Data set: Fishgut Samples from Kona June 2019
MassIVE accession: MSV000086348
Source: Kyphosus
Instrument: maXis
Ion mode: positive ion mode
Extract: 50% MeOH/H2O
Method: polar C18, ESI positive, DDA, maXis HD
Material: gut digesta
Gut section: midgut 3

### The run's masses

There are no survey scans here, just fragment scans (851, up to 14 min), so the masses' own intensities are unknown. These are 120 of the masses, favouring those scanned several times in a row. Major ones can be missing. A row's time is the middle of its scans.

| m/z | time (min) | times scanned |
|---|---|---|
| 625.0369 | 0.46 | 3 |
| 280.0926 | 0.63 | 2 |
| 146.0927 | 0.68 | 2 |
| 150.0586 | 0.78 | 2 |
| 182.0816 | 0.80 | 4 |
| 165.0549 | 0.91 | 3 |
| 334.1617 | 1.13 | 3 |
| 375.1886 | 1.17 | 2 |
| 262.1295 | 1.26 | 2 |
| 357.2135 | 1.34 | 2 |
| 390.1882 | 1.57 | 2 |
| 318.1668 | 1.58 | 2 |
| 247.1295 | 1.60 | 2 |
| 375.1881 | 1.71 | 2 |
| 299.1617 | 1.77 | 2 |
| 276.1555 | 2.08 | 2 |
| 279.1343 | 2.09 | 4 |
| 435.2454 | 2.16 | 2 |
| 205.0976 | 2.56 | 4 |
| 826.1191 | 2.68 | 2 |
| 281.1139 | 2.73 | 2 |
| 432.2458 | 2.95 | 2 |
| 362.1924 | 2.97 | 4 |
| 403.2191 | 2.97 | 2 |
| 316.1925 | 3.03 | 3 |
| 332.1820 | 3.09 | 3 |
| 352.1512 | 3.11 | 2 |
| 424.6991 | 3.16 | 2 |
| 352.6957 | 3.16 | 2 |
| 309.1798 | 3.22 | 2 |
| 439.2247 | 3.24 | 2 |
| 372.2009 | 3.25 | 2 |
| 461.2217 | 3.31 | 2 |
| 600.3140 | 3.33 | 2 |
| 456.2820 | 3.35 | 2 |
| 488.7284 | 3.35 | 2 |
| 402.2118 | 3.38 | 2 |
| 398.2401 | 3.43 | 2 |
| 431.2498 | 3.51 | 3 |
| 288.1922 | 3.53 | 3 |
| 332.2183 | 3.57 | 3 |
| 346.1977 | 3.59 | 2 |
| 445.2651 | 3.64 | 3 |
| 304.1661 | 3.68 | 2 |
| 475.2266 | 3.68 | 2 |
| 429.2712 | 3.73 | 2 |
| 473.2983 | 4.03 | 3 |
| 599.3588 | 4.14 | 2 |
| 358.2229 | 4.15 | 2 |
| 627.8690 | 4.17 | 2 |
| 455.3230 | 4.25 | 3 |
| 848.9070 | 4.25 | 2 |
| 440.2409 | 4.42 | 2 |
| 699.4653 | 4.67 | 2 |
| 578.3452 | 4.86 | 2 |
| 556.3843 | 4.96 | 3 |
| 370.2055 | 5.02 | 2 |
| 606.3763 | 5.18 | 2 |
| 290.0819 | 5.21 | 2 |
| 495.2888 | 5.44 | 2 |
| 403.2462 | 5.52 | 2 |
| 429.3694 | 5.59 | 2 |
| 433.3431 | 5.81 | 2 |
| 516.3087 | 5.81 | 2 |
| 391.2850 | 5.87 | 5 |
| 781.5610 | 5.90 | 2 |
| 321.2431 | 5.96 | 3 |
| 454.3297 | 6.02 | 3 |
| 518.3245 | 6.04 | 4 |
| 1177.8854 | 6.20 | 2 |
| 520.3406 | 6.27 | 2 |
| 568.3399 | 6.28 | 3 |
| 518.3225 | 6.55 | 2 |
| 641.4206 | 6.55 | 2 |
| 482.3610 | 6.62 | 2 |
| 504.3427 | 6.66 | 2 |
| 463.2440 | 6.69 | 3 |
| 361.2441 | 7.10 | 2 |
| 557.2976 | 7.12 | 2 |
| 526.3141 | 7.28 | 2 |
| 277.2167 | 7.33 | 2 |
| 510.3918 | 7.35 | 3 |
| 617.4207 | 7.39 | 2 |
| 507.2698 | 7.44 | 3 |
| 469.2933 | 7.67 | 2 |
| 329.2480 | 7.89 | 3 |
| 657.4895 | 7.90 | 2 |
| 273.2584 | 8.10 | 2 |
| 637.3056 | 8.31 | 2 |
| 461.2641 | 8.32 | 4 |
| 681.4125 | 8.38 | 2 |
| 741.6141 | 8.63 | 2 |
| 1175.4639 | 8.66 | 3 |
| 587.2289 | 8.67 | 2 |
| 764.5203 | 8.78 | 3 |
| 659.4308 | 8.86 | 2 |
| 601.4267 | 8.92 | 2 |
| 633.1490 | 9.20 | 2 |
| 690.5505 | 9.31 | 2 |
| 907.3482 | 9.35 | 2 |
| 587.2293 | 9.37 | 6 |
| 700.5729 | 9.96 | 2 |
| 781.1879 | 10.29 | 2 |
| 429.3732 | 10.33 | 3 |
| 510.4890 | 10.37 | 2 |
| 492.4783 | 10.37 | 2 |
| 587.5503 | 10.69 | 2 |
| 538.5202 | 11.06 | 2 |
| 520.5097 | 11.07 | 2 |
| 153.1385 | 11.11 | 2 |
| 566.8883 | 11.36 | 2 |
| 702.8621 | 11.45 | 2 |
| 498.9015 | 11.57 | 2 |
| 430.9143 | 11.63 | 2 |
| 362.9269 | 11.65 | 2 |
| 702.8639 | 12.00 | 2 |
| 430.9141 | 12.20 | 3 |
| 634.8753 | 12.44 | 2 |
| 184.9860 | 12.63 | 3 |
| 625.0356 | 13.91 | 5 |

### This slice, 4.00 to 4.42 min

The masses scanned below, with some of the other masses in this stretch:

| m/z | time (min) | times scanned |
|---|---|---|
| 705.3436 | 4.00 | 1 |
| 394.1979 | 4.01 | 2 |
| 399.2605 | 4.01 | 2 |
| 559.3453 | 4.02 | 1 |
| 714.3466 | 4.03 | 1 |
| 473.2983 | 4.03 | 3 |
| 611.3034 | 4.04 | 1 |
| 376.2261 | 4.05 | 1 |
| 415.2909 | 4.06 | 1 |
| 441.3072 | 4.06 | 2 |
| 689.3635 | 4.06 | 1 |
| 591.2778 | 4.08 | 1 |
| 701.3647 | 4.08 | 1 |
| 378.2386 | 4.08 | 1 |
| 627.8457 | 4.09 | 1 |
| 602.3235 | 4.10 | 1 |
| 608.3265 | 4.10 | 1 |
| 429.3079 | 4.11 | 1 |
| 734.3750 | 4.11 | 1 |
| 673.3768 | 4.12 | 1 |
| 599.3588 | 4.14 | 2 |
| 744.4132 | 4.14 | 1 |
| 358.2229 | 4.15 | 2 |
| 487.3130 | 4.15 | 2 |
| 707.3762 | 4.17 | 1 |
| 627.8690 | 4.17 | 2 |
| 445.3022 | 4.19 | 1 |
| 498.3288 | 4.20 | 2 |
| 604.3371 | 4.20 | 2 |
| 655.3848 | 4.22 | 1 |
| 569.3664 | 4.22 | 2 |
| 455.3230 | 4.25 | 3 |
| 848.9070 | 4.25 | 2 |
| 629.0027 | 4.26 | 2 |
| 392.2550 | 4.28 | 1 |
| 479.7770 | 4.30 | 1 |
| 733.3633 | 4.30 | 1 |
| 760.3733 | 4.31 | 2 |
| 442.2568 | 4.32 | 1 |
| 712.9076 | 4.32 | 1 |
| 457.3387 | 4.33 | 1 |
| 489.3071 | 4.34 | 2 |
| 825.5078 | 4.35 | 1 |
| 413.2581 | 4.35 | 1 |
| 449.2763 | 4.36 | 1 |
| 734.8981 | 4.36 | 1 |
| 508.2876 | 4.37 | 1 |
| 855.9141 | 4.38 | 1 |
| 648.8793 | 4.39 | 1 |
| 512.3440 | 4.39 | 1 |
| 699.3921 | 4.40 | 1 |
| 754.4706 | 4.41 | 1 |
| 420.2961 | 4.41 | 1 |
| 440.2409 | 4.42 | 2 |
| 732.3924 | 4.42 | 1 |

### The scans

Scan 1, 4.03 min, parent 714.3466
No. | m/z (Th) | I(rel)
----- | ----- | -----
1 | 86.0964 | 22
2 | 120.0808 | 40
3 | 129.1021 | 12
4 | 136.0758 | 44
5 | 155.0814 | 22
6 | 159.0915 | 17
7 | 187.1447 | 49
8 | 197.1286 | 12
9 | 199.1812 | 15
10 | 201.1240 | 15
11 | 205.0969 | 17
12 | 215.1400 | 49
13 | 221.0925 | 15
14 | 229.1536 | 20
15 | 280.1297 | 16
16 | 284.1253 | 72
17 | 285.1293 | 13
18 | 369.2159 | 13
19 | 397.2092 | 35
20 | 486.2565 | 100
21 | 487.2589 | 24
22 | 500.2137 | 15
Low-mass fragments fit 159.0915 C10H11N2+, 155.0814 C7H11N2O2+, 136.0758 C8H10NO+, 129.1021 C6H13N2O+, 120.0808 C8H10N+, 86.0964 C5H12N+.

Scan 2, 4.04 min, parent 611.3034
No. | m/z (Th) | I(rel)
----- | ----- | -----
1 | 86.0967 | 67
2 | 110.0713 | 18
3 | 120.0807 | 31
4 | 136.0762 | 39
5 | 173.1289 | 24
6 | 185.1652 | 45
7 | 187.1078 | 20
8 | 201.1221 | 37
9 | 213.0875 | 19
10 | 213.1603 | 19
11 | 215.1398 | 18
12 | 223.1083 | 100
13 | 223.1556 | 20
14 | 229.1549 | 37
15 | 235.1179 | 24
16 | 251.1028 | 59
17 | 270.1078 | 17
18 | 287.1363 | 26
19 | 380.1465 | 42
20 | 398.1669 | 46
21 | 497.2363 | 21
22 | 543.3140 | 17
Low-mass fragments fit 173.1289 C8H17N2O2+, 136.0762 C8H10NO+, 120.0807 C8H10N+, 110.0713 C5H8N3+, 86.0967 C5H12N+.

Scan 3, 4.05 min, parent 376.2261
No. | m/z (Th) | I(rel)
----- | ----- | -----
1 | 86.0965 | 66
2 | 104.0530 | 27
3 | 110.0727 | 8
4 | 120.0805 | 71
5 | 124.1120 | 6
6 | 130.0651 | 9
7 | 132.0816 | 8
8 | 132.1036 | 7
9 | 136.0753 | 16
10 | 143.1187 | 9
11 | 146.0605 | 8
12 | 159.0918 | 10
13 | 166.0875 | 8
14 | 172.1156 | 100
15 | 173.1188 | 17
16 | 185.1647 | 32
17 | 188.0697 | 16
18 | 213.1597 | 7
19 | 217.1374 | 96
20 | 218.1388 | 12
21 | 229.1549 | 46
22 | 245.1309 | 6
Likely formula C17H33N3O4S ([M+H]+, ion C17H34N3O4S+). A better scan would help confirm this.
Annotated peaks: 86.0965: C5H12N+; 104.0530: C4H10NS+; 120.0805: C8H10N+; 124.1120: C8H14N+; 130.0651: C9H8N+; 132.0816: C9H10N+; 136.0753: C8H10NO+; 143.1187: C7H15N2O+; 146.0605: C9H8NO+; 159.0918: C10H11N2+; 172.1156: C9H18NS+; 185.1647: C10H21N2O+; 213.1597: C11H21N2O2+; 217.1374: C10H21N2OS+; 229.1549: C11H21N2O3+

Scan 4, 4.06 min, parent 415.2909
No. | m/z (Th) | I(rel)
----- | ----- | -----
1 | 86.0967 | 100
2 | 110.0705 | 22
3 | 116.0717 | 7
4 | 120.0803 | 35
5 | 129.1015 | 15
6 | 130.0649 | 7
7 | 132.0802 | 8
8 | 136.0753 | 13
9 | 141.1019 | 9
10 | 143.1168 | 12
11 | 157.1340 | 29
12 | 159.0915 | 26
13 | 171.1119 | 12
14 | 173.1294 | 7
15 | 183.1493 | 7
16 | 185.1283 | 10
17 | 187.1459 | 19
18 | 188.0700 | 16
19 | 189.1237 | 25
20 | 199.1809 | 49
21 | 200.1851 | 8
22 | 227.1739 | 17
Best ion formula, uncertain: C20H39N4O5+.
Annotated peaks: 86.0967: C5H12N+; 110.0705: C5H8N3+; 116.0717: C5H10NO2+; 120.0803: C8H10N+; 129.1015: C6H13N2O+; 130.0649: C9H8N+; 132.0802: C9H10N+; 136.0753: C8H10NO+; 141.1019: C7H13N2O+; 157.1340: C8H17N2O+; 159.0915: C10H11N2+; 173.1294: C8H17N2O2+; 183.1493: C10H19N2O+; 185.1283: C9H17N2O2+; 188.0700: C11H10NO2+; 189.1237: C8H17N2O3+; 199.1809: C11H23N2O+

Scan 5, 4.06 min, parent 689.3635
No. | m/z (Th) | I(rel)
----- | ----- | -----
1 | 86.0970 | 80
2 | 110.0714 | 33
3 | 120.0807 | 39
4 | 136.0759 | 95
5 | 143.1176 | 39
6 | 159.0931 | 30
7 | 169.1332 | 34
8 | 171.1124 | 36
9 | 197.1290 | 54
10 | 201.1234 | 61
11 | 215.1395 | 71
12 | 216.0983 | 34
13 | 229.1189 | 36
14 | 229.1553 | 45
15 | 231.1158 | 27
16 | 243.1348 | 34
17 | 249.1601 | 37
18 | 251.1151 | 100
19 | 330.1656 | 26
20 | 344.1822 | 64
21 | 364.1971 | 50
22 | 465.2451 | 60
Low-mass fragments fit 136.0759 C8H10NO+, 120.0807 C8H10N+, 110.0714 C5H8N3+, 86.0970 C5H12N+.

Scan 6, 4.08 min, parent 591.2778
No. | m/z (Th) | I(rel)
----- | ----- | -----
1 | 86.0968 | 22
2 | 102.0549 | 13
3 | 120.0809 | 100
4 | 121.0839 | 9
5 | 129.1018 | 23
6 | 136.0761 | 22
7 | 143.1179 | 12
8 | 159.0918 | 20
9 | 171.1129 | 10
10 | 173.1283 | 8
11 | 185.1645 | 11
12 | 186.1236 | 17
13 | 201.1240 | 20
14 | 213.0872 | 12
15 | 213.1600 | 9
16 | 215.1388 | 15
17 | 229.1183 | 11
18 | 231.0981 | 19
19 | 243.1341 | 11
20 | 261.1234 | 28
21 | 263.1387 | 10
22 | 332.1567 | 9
Low-mass fragments fit 171.1129 C8H15N2O2+, 159.0918 C10H11N2+, 143.1179 C7H15N2O+, 136.0761 C8H10NO+, 120.0809 C8H10N+, 102.0549 C4H8NO2+, 86.0968 C5H12N+. Formula candidates: C26H43N2O13+, score 0.21.

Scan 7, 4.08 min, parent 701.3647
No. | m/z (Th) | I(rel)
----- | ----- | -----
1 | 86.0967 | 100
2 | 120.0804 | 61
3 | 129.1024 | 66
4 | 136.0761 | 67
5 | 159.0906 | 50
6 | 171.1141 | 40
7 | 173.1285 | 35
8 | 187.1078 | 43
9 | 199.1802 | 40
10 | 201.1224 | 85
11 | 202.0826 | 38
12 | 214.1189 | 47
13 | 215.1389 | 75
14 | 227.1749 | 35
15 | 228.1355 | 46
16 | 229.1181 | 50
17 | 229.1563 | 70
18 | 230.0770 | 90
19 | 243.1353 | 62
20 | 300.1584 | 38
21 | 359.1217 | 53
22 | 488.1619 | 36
Low-mass fragments fit 173.1285 C8H17N2O2+, 136.0761 C8H10NO+, 129.1024 C6H13N2O+, 120.0804 C8H10N+, 86.0967 C5H12N+.

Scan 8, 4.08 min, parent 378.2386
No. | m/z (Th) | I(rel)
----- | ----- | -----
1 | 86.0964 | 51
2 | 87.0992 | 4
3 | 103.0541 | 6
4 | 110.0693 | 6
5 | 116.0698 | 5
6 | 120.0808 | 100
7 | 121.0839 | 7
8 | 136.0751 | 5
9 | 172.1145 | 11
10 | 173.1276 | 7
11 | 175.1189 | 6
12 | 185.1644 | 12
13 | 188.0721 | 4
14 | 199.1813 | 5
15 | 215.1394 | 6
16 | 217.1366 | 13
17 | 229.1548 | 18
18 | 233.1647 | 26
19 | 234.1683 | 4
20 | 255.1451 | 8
[M+H]+ of C20H31N3O4; a weak lead is Phe-Leu-Val, CC(C)CC(NC(=O)C(N)Cc1ccccc1)C(=O)NC(C(=O)O)C(C)C or something close to it.
Annotated peaks: 86.0964: C5H12N+; 103.0541: C8H7+; 116.0698: C5H10NO2+; 120.0808: C8H10N+; 136.0751: C8H10NO+; 185.1644: C10H21N2O+; 199.1813: C11H23N2O+; 215.1394: C10H19N2O3+; 229.1548: C11H21N2O3+; 233.1647: C14H21N2O+

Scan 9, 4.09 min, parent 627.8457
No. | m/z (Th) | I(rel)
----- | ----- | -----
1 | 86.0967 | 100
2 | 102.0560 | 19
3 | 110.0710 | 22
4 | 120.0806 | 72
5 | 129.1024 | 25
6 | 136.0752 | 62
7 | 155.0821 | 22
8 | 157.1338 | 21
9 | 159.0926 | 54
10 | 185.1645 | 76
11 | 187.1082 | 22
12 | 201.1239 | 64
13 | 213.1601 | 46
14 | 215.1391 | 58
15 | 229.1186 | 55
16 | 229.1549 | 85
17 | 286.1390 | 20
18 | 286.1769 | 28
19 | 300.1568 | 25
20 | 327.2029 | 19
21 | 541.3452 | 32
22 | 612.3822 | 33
Low-mass fragments fit 157.1338 C8H17N2O+, 155.0821 C7H11N2O2+, 129.1024 C6H13N2O+, 120.0806 C8H10N+, 110.0710 C5H8N3+, 86.0967 C5H12N+.

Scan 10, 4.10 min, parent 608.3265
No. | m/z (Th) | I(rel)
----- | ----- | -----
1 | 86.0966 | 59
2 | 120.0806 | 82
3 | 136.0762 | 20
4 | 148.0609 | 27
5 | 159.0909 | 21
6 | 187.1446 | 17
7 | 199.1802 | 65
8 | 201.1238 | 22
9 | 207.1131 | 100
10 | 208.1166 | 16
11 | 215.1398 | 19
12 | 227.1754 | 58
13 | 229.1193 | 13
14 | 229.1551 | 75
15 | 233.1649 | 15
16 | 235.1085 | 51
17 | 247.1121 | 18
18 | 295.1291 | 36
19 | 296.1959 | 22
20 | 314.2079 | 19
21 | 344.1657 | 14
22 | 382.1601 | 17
Best ion formula, uncertain: C27H47N5NaO9+. Another ion of the same compound would help confirm this.
Annotated peaks: 86.0966: C5H12N+; 120.0806: C8H10N+; 136.0762: C8H10NO+; 148.0609: C5H10NO4+; 159.0909: C10H11N2+; 187.1446: C9H19N2O2+; 199.1802: C11H23N2O+; 201.1238: C9H17N2O3+; 207.1131: C11H15N2O2+; 227.1754: C12H23N2O2+; 229.1551: C11H21N2O3+; 233.1649: C14H21N2O+; 247.1121: C18H15O+; 295.1291: C14H19N2O5+; 314.2079: C15H28N3O4+; 344.1657: C11H26N3O9+

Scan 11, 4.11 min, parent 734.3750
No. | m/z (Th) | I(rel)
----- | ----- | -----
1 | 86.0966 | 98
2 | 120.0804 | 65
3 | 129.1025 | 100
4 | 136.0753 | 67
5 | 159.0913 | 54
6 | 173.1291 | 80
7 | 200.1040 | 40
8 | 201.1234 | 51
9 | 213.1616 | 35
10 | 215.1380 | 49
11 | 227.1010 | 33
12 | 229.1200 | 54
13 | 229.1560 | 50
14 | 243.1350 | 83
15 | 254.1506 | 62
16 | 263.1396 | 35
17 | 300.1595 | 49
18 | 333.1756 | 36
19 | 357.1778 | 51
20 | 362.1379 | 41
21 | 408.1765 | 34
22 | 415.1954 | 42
Low-mass fragments fit 159.0913 C10H11N2+, 129.1025 C6H13N2O+, 120.0804 C8H10N+, 86.0966 C5H12N+.

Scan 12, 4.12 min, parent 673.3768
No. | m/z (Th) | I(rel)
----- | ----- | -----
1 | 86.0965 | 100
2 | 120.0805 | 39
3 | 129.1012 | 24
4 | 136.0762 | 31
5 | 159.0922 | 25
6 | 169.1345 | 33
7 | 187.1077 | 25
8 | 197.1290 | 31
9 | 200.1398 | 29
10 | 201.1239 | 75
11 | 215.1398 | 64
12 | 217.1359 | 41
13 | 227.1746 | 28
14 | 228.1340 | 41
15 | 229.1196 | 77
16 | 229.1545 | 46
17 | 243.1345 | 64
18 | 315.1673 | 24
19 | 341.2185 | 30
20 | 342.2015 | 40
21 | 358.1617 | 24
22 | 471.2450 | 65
Low-mass fragments fit 159.0922 C10H11N2+, 136.0762 C8H10NO+, 120.0805 C8H10N+, 86.0965 C5H12N+.

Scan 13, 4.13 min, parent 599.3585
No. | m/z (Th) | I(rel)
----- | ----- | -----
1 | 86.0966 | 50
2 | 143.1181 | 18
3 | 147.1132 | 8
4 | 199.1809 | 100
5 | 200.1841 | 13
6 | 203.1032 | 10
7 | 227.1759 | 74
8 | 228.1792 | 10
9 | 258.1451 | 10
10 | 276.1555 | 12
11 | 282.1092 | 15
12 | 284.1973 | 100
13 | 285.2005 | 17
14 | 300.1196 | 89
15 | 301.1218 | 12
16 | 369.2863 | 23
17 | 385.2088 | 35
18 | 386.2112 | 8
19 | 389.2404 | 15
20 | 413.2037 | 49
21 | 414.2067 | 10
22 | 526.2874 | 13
Low-mass fragments fit 147.1132 C6H15N2O2+, 143.1181 C7H15N2O+, 86.0966 C5H12N+.

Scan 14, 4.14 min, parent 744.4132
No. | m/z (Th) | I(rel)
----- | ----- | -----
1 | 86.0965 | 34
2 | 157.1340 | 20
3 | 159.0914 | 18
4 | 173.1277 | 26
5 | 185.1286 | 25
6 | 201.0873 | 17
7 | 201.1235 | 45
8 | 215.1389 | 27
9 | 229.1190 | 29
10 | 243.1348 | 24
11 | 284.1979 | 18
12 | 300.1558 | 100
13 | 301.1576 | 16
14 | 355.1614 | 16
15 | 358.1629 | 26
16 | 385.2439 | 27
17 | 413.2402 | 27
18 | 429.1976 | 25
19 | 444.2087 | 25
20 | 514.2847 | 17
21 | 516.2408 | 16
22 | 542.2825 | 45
Low-mass fragments fit 159.0914 C10H11N2+, 157.1340 C8H17N2O+, 86.0965 C5H12N+.

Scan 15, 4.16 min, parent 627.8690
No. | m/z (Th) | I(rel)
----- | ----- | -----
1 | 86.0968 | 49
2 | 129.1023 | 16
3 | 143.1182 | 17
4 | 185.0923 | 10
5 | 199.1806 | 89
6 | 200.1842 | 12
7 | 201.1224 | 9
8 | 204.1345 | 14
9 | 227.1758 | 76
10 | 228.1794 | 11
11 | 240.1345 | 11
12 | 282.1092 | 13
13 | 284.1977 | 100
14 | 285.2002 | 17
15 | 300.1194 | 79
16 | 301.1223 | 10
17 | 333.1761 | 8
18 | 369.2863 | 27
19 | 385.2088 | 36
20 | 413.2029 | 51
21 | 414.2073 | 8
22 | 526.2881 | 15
Low-mass fragments fit 143.1182 C7H15N2O+, 129.1023 C6H13N2O+, 86.0968 C5H12N+.

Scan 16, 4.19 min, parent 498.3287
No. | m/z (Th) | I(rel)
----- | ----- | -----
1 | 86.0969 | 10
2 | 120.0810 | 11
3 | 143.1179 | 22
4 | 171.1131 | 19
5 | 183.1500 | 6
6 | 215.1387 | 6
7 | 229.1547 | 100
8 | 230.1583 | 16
Ion formula C24H44N5O6+; adduct and structure open.
Annotated peaks: 86.0969: C5H12N+; 120.0810: C8H10N+; 143.1179: C7H15N2O+; 171.1131: C8H15N2O2+; 183.1500: C10H19N2O+; 215.1387: C10H19N2O3+; 229.1547: C11H21N2O3+

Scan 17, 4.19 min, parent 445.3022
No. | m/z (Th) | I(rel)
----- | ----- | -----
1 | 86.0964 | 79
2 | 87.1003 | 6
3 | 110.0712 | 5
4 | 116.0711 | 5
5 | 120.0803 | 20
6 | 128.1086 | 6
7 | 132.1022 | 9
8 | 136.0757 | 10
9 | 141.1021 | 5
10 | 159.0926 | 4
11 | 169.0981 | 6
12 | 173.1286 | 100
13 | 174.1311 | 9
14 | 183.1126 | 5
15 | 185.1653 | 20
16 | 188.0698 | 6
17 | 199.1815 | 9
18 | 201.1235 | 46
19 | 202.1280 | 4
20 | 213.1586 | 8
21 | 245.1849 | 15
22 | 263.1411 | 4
Likely formula C21H40N4O6 ([M+H]+, ion C21H41N4O6+).
Annotated peaks: 86.0964: C5H12N+; 110.0712: C5H8N3+; 116.0711: C5H10NO2+; 120.0803: C8H10N+; 132.1022: C6H14NO2+; 136.0757: C8H10NO+; 141.1021: C7H13N2O+; 159.0926: C10H11N2+; 169.0981: C8H13N2O2+; 173.1286: C8H17N2O2+; 183.1126: C9H15N2O2+; 185.1653: C10H21N2O+; 199.1815: C11H23N2O+; 201.1235: C9H17N2O3+

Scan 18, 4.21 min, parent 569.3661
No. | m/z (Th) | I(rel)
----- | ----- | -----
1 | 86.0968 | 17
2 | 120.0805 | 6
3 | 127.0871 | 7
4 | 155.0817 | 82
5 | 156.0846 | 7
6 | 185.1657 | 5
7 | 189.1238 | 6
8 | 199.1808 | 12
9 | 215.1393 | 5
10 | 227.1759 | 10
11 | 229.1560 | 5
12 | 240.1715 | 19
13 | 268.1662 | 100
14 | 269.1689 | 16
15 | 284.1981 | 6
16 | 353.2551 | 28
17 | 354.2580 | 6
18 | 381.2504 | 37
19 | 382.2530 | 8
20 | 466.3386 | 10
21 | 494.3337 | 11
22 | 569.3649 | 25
Likely formula C27H48N6O7 ([M+H]+, ion C27H49N6O7+).
Annotated peaks: 86.0968: C5H12N+; 120.0805: C8H10N+; 127.0871: C6H11N2O+; 155.0817: C7H11N2O2+; 185.1657: C10H21N2O+; 189.1238: C8H17N2O3+; 199.1808: C11H23N2O+; 215.1393: C10H19N2O3+; 227.1759: C12H23N2O2+; 240.1715: C12H22N3O2+; 268.1662: C13H22N3O3+; 381.2504: C19H33N4O4+; 466.3386: C24H44N5O4+; 494.3337: C25H44N5O5+; 569.3649: precursor

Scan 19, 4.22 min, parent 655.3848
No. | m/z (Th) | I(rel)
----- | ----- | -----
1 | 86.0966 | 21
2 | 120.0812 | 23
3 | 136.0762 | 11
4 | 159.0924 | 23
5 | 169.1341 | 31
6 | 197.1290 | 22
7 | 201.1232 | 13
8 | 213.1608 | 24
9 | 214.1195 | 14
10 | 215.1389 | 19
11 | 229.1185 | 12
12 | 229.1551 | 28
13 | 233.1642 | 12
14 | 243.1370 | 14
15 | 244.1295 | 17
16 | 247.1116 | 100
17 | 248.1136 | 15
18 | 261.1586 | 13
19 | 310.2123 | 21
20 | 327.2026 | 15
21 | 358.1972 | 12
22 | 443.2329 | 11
Best ion formula, uncertain: C31H55N6O7S+.
Annotated peaks: 86.0966: C5H12N+; 120.0812: C8H10N+; 136.0762: C8H10NO+; 159.0924: C10H11N2+; 169.1341: C9H17N2O+; 197.1290: C10H17N2O2+; 201.1232: C9H17N2O3+; 213.1608: C11H21N2O2+; 214.1195: C9H16N3O3+; 215.1389: C10H19N2O3+; 229.1185: C10H17N2O4+; 229.1551: C11H21N2O3+; 233.1642: C14H21N2O+; 243.1370: C14H17N3O+•; 244.1295: C10H18N3O4+; 261.1586: C13H19N5O+•; 310.2123: C16H28N3O3+; 327.2026: C15H27N4O4+; 358.1972: C16H28N3O6+; 443.2329: C20H35N4O5S+

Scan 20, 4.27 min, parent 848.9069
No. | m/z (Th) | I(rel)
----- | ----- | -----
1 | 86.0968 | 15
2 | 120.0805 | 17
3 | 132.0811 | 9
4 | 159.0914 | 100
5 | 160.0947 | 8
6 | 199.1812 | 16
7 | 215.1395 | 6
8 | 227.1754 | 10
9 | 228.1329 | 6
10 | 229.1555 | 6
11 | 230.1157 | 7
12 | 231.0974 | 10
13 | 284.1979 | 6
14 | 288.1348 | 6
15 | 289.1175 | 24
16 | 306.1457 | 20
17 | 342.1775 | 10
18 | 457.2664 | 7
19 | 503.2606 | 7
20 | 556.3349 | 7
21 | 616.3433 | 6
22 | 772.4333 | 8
Low-mass fragments fit 159.0914 C10H11N2+, 132.0811 C9H10N+, 120.0805 C8H10N+, 86.0968 C5H12N+.

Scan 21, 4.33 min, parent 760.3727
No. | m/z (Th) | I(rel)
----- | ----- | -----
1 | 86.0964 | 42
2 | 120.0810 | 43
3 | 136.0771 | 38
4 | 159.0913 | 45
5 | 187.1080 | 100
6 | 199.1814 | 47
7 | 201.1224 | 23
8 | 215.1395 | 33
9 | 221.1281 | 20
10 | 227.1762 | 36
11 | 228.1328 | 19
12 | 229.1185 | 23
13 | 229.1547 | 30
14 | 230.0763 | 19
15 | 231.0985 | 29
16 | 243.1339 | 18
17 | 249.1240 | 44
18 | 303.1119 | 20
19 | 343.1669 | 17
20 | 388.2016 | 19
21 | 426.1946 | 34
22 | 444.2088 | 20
Low-mass fragments fit 159.0913 C10H11N2+, 120.0810 C8H10N+, 86.0964 C5H12N+.

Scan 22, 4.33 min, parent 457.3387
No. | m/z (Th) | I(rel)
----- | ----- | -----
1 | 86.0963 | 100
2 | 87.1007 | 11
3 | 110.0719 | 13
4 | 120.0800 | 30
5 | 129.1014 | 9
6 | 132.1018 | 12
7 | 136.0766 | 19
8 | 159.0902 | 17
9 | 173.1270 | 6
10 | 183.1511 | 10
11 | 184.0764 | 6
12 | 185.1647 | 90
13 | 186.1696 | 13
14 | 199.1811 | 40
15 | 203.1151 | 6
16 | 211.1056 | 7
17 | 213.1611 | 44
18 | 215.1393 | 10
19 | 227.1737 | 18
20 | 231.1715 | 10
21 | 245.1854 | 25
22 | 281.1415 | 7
Likely formula C23H44N4O5 ([M+H]+, ion C23H45N4O5+).
Annotated peaks: 86.0963: C5H12N+; 110.0719: C5H8N3+; 120.0800: C8H10N+; 129.1014: C6H13N2O+; 132.1018: C6H14NO2+; 136.0766: C8H10NO+; 184.0764: C12H10NO+; 185.1647: C10H21N2O+; 199.1811: C11H23N2O+; 215.1393: C10H19N2O3+; 231.1715: C11H23N2O3+; 245.1854: C12H25N2O3+

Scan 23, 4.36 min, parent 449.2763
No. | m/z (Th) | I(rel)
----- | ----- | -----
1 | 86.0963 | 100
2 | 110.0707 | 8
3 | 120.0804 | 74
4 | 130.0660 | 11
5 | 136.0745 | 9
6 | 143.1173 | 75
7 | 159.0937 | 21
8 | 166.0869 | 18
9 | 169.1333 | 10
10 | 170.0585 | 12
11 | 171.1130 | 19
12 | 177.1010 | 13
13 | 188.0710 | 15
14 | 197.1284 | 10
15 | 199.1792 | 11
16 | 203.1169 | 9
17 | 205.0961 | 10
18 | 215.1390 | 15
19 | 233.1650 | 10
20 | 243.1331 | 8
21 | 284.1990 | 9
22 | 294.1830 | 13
Likely formula C23H36N4O5 ([M+H]+, ion C23H37N4O5+). Class: Polypeptides.
Annotated peaks: 86.0963: C5H12N+; 110.0707: C5H8N3+; 120.0804: C8H10N+; 130.0660: C9H8N+; 143.1173: C7H15N2O+; 166.0869: C9H12NO2+; 169.1333: C9H17N2O+; 170.0585: C9H6N4+•; 171.1130: C8H15N2O2+; 188.0710: C11H10NO2+; 197.1284: C10H17N2O2+; 215.1390: C10H19N2O3+; 233.1650: C14H21N2O+; 243.1331: C11H19N2O4+; 294.1830: C17H26O4+•

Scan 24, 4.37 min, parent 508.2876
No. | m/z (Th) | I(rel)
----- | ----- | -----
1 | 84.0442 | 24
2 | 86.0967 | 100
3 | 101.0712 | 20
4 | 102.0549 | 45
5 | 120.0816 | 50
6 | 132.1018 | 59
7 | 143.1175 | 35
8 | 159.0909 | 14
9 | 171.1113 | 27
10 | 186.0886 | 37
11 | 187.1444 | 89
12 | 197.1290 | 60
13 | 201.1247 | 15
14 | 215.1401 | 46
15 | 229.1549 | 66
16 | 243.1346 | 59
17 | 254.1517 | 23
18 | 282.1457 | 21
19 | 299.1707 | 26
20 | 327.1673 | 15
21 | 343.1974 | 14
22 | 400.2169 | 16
Low-mass fragments fit 132.1018 C6H14NO2+, 102.0549 C4H8NO2+, 101.0712 C4H9N2O+, 86.0967 C5H12N+, 84.0442 C4H6NO+. Formula candidates: C22H42N3O10+, score 0.24.

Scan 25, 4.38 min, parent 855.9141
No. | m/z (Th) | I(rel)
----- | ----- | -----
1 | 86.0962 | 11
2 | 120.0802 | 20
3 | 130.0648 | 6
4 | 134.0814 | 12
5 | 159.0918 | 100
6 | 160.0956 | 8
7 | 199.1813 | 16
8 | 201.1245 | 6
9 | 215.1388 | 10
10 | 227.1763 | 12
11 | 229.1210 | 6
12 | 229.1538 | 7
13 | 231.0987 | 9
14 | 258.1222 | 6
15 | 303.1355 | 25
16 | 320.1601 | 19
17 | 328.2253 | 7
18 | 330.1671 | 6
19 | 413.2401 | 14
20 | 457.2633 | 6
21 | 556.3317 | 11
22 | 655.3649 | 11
Low-mass fragments fit 159.0918 C10H11N2+, 134.0814 C5H12NO3+, 130.0648 C9H8N+, 120.0802 C8H10N+, 86.0962 C5H12N+.

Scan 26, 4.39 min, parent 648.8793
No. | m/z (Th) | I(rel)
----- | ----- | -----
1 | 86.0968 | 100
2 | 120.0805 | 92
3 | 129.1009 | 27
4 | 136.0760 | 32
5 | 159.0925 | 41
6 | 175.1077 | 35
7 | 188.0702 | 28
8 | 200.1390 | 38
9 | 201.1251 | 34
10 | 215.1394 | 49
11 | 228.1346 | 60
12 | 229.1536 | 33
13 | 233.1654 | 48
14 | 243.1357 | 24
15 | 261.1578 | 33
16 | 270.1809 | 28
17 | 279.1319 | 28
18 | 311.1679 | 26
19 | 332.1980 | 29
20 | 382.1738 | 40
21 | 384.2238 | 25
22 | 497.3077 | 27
Low-mass fragments fit 136.0760 C8H10NO+, 120.0805 C8H10N+, 86.0968 C5H12N+.

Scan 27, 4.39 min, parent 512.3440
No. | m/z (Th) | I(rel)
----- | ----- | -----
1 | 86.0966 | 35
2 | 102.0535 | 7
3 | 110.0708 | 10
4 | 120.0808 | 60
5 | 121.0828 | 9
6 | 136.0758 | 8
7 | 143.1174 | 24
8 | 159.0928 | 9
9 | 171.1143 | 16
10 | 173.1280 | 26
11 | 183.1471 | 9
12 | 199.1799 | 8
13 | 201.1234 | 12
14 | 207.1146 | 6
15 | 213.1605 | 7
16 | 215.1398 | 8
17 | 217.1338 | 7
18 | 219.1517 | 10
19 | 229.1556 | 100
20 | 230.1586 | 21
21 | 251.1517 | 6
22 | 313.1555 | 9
Likely formula C25H45N5O6 ([M+H]+, ion C25H46N5O6+). Class: Polypeptides.
Annotated peaks: 86.0966: C5H12N+; 110.0708: C5H8N3+; 120.0808: C8H10N+; 136.0758: C8H10NO+; 143.1174: C7H15N2O+; 159.0928: C10H11N2+; 173.1280: C8H17N2O2+; 199.1799: C11H23N2O+; 201.1234: C9H17N2O3+; 213.1605: C11H21N2O2+; 215.1398: C10H19N2O3+; 217.1338: C13H17N2O+; 229.1556: C11H21N2O3+

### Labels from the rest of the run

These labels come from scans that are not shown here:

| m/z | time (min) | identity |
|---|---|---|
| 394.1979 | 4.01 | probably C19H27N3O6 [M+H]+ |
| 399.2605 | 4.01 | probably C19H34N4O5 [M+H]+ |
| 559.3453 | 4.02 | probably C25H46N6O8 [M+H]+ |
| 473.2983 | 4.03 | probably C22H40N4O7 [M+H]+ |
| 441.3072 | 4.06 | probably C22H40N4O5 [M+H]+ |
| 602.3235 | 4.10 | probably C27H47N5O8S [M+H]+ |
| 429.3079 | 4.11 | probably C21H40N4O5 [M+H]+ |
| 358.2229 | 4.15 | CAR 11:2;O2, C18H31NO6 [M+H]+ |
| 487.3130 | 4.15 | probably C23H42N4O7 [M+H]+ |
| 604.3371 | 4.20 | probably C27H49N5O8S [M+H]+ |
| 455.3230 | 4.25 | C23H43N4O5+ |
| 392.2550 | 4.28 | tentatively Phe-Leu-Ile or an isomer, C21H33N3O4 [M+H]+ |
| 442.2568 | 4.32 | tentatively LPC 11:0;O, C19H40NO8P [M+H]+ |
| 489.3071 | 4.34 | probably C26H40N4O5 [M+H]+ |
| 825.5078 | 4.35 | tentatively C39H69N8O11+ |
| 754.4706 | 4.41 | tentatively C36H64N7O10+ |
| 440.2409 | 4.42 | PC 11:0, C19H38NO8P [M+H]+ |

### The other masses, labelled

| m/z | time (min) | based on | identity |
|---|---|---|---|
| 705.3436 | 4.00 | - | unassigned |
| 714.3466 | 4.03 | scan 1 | unassigned |
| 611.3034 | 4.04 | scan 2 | unassigned |
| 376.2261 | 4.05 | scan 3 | probably C17H33N3O4S [M+H]+ |
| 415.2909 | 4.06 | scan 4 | tentatively C20H39N4O5+ |
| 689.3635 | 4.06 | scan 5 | unassigned |
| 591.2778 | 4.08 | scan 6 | unassigned |
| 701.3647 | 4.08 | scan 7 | unassigned |
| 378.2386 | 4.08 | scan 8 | tentatively Phe-Leu-Val or an isomer, C20H31N3O4 [M+H]+ |
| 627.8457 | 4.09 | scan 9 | unassigned |
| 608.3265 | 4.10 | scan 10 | tentatively C27H47N5NaO9+ |
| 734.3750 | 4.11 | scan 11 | unassigned |
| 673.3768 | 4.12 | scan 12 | unassigned |
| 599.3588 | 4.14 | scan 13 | unassigned |
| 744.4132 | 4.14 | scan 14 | unassigned |
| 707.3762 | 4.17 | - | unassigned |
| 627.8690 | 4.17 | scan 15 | unassigned |
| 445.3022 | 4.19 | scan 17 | probably C21H40N4O6 [M+H]+ |
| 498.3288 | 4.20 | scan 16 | C24H44N5O6+ |
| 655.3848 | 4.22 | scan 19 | tentatively C31H55N6O7S+ |
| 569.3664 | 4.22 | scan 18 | probably C27H48N6O7 [M+H]+ |
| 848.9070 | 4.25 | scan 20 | unassigned |
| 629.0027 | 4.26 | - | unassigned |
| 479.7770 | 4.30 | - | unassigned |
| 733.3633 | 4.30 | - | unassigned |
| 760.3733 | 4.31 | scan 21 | unassigned |
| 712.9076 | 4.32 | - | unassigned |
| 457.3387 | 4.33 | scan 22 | probably C23H44N4O5 [M+H]+ |
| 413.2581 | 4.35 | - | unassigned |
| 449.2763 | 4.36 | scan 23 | probably C23H36N4O5 [M+H]+ |
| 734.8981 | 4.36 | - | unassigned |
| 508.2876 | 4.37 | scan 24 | unassigned |
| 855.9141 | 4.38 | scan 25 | unassigned |
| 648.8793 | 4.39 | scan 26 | unassigned |
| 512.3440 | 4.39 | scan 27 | probably C25H45N5O6 [M+H]+ |
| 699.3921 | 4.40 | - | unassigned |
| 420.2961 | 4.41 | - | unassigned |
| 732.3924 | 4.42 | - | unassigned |